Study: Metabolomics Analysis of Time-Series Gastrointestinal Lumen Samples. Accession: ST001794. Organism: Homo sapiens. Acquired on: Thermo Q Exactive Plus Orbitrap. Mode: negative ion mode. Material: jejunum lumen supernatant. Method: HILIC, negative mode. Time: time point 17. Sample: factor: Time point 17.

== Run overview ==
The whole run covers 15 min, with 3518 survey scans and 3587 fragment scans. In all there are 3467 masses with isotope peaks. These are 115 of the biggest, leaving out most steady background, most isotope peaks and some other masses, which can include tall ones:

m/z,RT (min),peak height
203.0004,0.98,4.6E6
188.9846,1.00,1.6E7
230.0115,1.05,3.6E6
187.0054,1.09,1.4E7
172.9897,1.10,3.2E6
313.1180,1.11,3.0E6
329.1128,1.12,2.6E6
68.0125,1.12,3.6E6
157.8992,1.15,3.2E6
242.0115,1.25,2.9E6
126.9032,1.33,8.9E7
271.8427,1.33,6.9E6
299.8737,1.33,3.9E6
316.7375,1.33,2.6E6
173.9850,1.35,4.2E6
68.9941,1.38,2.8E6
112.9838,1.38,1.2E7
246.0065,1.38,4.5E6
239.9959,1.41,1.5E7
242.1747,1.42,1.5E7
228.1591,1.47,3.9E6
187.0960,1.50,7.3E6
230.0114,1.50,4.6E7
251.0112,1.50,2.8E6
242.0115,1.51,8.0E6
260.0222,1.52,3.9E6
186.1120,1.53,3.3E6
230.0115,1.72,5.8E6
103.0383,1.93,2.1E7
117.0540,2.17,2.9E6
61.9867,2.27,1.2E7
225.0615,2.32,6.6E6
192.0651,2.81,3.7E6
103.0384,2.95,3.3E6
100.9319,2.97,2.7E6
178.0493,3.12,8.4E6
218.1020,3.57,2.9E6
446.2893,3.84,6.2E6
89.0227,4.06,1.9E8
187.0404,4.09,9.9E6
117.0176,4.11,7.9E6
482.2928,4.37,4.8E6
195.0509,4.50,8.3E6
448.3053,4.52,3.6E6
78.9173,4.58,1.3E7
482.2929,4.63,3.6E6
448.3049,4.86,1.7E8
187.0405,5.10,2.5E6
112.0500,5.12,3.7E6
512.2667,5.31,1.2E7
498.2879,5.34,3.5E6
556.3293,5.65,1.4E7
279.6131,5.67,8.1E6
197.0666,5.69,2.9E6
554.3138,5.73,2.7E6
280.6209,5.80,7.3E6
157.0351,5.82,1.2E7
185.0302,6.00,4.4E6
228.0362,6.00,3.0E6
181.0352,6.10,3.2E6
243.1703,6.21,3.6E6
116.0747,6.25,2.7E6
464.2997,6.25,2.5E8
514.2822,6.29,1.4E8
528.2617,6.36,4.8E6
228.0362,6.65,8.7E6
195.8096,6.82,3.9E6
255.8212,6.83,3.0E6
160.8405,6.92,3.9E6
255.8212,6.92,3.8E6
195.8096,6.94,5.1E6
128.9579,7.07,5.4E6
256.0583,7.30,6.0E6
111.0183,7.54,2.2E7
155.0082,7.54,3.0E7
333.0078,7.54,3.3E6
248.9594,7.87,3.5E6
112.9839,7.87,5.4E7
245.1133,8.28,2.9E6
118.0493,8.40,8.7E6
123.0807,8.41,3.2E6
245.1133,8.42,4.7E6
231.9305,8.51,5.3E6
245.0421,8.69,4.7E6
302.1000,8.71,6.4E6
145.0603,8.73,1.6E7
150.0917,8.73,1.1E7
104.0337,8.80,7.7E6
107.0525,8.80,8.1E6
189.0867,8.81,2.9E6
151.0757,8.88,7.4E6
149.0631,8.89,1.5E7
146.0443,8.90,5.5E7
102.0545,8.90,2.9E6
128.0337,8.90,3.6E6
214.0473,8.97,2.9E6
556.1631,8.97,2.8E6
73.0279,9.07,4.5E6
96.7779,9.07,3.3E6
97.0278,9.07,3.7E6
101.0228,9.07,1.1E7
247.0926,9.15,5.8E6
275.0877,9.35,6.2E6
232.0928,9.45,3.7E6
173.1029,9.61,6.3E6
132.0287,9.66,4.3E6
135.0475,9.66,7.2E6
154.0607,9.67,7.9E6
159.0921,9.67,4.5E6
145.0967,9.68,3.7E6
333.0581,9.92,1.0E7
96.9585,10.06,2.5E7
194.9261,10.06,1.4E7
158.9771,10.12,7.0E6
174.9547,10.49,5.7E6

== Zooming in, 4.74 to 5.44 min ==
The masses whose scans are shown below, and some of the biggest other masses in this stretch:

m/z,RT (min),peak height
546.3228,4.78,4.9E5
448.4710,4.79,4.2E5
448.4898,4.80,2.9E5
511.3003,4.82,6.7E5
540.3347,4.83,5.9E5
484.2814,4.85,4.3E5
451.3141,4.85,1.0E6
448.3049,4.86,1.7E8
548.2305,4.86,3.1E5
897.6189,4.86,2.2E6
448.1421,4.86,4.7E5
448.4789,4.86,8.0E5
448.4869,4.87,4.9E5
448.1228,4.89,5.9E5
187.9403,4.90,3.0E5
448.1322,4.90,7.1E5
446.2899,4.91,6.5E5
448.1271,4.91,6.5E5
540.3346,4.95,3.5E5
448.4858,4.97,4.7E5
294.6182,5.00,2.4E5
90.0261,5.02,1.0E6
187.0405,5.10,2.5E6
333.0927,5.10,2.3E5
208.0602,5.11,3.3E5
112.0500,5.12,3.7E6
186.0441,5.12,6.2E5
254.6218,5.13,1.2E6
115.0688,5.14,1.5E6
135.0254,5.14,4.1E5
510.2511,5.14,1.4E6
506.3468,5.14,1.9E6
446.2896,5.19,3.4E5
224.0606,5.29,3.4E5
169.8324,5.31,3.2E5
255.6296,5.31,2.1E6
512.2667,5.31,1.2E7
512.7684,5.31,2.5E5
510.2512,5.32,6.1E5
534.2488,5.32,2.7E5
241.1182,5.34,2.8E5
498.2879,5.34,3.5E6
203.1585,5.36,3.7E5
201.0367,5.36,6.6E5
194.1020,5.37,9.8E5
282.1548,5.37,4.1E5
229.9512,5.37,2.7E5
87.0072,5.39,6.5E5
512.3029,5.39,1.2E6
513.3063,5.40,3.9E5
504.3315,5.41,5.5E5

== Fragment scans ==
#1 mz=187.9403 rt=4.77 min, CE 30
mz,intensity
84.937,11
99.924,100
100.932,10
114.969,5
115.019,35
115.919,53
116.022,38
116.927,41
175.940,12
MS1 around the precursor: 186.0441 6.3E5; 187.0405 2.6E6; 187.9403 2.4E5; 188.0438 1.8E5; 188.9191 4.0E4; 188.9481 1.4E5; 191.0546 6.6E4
Reads as inorganic or metal-containing ion. Estimated probability 0.80.

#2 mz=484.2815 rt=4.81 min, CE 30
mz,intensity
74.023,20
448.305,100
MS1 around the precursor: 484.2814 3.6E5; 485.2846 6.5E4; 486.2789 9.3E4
Losses from the precursor: HCl to 448.305. [M+Cl]- of C26H43NO5; probably Glycoursodeoxycholic acid, CC(CCC(=O)NCC(=O)O)C1CCC2C3C(O)CC4CC(O)CCC4(C)C3CCC12C or a near isomer. Estimated probability 0.77.
Possible structures for C26H43NO5 [M+Cl]- (probability): Glycoursodeoxycholic acid, CC(CCC(=O)NCC(=O)O)C1CCC2C3C(O)CC4CC(O)CCC4(C)C3CCC12C (0.26) | Glycohyodeoxycholic acid, CC(CCC(=O)NCC(=O)O)C1CCC2C3CC(O)C4CC(O)CCC4(C)C3CCC12C (0.09) | glycodeoxycholic acid, CC(CCC(=O)NCC(=O)O)C1CCC2C3CCC4CC(O)CCC4(C)C3CC(O)C12C (0.09) | none of these (0.56)

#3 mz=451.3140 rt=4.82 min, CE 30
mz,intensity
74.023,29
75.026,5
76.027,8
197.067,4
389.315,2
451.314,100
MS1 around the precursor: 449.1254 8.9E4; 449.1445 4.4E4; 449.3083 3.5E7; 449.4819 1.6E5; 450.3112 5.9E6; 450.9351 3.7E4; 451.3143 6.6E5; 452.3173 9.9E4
Small ions: 74.023 C2H4NO2-. Commonly read as 74.023 (glycinate), though other structures fit. Tentative formulas, best first: C25H43N2O5- 0.15. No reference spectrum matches.

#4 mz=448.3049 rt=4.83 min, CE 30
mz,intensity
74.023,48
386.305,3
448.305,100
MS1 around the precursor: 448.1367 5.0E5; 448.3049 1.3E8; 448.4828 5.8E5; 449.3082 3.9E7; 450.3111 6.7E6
Appears at about the same time as scan 2, and together they fit one molecule, C26H43NO5, as [M+Cl]- there and [M-H]- here. So this ion is probably C26H42NO5-.

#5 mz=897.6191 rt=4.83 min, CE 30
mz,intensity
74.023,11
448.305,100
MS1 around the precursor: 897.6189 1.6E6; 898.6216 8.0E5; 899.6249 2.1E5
Appears at about the same time as scan 2, and the two masses fit one molecule, C26H43NO5, as [M+Cl]- there and [2M-H]- here. That would make the ion C52H85N2O10-.

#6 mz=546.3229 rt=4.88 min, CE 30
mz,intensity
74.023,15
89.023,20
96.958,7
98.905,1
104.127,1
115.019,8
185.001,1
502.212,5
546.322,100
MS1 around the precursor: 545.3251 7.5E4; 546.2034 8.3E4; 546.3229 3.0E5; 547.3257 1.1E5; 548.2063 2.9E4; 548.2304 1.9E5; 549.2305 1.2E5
Small ions: 89.023 C3H5O3-, 74.023 C2H4NO2-. Commonly read as 89.023 (lactate), 74.023 (glycinate), though other structures fit. Formula: undetermined. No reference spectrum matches.

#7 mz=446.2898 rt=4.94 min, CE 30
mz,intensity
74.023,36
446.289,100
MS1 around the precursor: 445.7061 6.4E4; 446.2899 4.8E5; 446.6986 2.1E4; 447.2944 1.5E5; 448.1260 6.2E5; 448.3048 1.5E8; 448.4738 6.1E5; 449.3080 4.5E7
Best ion formula, uncertain: C26H40NO5-. Estimated probability 0.64. Likely class: Steroids and steroid derivatives.

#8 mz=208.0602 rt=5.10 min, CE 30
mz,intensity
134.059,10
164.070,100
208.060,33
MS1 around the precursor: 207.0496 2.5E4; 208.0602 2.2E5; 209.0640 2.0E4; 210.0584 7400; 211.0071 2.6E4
Losses from the precursor: CO2 to 164.070, C2H2O3 to 134.059. Likely formula C10H11NO4 ([M-H]-, ion C10H10NO4-). Estimated probability 0.88.

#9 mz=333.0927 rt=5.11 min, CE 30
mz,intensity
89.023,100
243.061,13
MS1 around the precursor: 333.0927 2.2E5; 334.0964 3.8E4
Likely formula C12H18N2O9 ([M-H]-, ion C12H17N2O9-). Estimated probability 0.81.

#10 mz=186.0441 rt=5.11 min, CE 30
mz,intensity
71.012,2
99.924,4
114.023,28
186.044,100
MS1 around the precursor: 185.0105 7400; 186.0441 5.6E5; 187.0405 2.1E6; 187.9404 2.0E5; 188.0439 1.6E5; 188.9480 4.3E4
Tentative formulas, best first: C7H9ClN3O- 0.10. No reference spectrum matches.

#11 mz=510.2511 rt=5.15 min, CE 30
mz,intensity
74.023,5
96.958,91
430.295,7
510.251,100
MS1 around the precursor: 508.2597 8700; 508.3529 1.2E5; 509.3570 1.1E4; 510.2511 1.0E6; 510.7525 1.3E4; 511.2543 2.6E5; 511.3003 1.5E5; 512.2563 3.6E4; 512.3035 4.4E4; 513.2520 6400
Likely formula C26H41NO7S ([M-H]-, ion C26H40NO7S-). Estimated probability 0.99. Likely class: Steroids and steroid derivatives.
Possible structures for C26H41NO7S [M-H]- (probability): CC(CCC(=O)NCC(=O)O)C1CCC2C3CC=C4CC(OS(=O)(=O)O)CCC4(C)C3CCC12C (0.49) | none of these (0.51)

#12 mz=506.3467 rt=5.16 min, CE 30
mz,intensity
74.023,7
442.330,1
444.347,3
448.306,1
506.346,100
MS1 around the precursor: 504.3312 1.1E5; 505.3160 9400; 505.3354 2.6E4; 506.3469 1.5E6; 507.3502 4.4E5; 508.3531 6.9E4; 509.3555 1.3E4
Losses from the precursor: CH2O2 + H2O to 442.330. Likely formula C29H49NO6 ([M-H]-, ion C29H48NO6-). Estimated probability 0.75. Likely class: Steroids and steroid derivatives.

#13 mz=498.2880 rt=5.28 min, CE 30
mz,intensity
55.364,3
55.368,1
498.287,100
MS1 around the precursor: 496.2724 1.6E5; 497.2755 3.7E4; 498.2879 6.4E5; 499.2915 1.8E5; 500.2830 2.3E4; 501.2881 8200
Best ion formula, uncertain: C26H44NO6S-. A better scan would help confirm this.

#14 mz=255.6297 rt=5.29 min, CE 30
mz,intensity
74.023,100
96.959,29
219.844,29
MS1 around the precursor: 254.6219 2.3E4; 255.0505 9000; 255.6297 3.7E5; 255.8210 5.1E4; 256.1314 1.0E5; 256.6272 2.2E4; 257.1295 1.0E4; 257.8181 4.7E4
Reads as multiply charged ion. This ion alone may not settle the call. Estimated probability 0.90.

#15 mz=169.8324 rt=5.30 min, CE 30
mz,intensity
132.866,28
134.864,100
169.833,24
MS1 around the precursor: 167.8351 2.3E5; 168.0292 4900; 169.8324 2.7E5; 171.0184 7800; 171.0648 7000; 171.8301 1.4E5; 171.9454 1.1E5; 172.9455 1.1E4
Reads as inorganic or metal-containing ion. A better scan would help confirm this. Estimated probability 0.78.

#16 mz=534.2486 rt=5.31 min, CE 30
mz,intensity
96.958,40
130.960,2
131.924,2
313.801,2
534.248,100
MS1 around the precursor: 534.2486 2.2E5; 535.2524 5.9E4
Likely Sulfoglycolithocholic acid, CC(CCC(=O)NCC(=O)O)C1CCC2C3CCC4CC(OS(=O)(=O)O)CCC4(C)C3CCC12C (C26H43NO7S, [M+Na-2H]-). This ion alone may not settle the call. Estimated probability 0.90.

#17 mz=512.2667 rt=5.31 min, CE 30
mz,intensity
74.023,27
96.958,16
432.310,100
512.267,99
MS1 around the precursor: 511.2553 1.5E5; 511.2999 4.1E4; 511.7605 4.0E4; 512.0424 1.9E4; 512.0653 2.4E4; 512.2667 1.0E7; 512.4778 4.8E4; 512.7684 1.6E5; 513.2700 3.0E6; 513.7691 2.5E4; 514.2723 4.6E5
Comes out with scan 16, and together they fit one molecule, C26H43NO7S, as [M+Na-2H]- there and [M-H]- here. C26H43NO7S, seen as [M-H]-; assigned to Sulfoglycolithocholic acid, CC(CCC(=O)NCC(=O)O)C1CCC2C3CCC4CC(OS(=O)(=O)O)CCC4(C)C3CCC12C. Estimated probability 0.97. Likely class: Steroids and steroid derivatives.
Possible structures for C26H43NO7S [M-H]- (probability): Sulfoglycolithocholic acid, CC(CCC(=O)NCC(=O)O)C1CCC2C3CCC4CC(OS(=O)(=O)O)CCC4(C)C3CCC12C (0.97) | none of these (0.03)

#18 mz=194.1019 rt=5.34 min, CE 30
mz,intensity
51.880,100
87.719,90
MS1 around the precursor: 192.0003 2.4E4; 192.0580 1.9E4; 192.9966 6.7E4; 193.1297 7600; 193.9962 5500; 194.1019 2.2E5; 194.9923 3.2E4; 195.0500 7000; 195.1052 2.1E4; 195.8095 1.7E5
Best ion formula, uncertain: C7H16NO5-. A better scan would help confirm this. Some main peaks are unassigned, so the spectrum may be mixed.

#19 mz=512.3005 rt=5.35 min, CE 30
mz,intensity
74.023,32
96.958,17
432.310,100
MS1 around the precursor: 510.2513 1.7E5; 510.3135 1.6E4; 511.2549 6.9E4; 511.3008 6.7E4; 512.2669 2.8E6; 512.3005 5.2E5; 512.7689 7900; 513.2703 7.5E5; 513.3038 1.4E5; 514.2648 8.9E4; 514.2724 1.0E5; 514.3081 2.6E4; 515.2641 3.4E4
Small ions: 74.023 C2H4NO2-. Commonly read as 74.023 (glycinate), though other structures fit. Tentative formulas, best first: C27H46NO6S- 0.27. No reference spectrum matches. The spectrum may be mixed.

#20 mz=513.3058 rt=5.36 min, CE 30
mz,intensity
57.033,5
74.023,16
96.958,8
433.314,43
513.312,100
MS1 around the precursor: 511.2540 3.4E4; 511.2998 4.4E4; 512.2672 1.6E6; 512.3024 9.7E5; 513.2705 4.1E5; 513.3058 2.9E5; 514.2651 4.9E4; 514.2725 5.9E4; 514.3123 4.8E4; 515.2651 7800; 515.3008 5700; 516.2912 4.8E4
Small ions: 74.023 C2H4NO2-, 57.033 C3H5O-. Commonly read as 74.023 (glycinate), though other structures fit. Formula: undetermined. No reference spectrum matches. The spectrum may be mixed.

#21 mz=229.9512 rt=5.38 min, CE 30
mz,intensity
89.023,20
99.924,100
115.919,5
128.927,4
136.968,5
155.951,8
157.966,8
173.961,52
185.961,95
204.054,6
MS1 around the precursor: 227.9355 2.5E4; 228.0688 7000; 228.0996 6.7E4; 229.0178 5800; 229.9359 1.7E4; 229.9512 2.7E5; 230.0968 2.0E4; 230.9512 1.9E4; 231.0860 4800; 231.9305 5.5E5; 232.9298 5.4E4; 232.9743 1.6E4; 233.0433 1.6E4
Reads as inorganic or metal-containing ion. Estimated probability 0.80.

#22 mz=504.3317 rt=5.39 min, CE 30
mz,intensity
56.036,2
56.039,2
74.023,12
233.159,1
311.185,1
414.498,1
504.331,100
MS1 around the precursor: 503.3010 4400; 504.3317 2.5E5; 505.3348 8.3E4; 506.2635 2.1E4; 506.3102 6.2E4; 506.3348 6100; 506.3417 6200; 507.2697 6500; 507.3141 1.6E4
Best ion formula, uncertain: C29H46NO6-. Estimated probability 0.64.

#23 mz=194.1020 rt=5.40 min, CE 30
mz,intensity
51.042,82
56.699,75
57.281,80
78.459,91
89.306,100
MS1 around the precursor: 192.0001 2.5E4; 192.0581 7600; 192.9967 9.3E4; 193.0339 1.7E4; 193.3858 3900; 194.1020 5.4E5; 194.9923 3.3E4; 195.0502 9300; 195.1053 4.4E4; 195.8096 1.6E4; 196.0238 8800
Best ion formula, uncertain: C7H16NO5-. A better scan would help confirm this. Some main peaks are unassigned, so the spectrum may be mixed.

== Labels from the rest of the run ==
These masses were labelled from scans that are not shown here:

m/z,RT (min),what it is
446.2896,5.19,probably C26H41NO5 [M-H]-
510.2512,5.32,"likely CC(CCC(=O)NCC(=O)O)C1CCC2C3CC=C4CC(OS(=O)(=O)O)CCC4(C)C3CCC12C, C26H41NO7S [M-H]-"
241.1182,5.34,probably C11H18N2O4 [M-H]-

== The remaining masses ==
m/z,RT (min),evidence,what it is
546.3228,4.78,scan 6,unlabelled
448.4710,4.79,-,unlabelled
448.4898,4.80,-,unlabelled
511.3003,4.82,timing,probably [M+NO3]- of the molecule that gives 484.2814 (likely Glycoursodeoxycholic acid or an isomer)
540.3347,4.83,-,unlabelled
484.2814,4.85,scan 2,"likely Glycoursodeoxycholic acid or an isomer, C26H43NO5 [M+Cl]-"
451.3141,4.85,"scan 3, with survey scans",probably an isotope peak of 448.3049
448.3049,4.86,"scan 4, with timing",probably [M-H]- of the molecule that gives 484.2814 (likely Glycoursodeoxycholic acid or an isomer)
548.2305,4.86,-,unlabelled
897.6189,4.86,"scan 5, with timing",probably [2M-H]- of the molecule that gives 484.2814 (likely Glycoursodeoxycholic acid or an isomer)
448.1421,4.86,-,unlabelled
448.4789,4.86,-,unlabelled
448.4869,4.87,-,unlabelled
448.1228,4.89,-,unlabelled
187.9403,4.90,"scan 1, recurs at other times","probably an inorganic or metal-containing ion (perhaps background, or a peak's tail)"
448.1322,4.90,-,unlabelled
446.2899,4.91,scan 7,tentatively C26H40NO5-
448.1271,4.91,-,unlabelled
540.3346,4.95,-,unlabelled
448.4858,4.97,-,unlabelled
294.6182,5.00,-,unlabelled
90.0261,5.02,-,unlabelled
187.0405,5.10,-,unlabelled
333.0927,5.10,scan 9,probably C12H18N2O9 [M-H]-
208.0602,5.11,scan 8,probably C10H11NO4 [M-H]-
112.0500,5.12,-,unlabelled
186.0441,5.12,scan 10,unlabelled
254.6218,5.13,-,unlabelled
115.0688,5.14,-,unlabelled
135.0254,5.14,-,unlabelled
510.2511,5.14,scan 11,probably C26H41NO7S [M-H]-
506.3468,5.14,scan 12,probably C29H49NO6 [M-H]-
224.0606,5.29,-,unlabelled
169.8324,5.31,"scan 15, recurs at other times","probably an inorganic or metal-containing ion (perhaps background, or a peak's tail)"
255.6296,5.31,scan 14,probably a multiply charged ion
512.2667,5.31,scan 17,"Sulfoglycolithocholic acid, C26H43NO7S [M-H]-"
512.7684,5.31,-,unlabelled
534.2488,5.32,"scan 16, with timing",probably [M+Na-2H]- of the molecule that gives 512.2667 (Sulfoglycolithocholic acid)
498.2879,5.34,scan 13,tentatively C26H44NO6S-
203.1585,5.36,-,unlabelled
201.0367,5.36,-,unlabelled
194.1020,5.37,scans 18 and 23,tentatively C7H16NO5- (the spectrum may be mixed)
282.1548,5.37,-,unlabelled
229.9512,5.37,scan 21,probably an inorganic or metal-containing ion
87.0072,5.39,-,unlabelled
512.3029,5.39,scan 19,unlabelled
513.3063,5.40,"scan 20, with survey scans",probably an isotope peak of 512.3029
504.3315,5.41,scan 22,tentatively C29H46NO6-

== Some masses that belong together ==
- At 4.85 min, 4 masses probably come from one molecule, likely Glycoursodeoxycholic acid or an isomer (C26H43NO5): 484.2814 [M+Cl]-, 448.3049 [M-H]-, 511.3003 [M+NO3]- and 897.6189 [2M-H]-.
- At 5.31 min, 2 masses probably come from one molecule, Sulfoglycolithocholic acid (C26H43NO7S): 512.2667 [M-H]- and 534.2488 [M+Na-2H]-.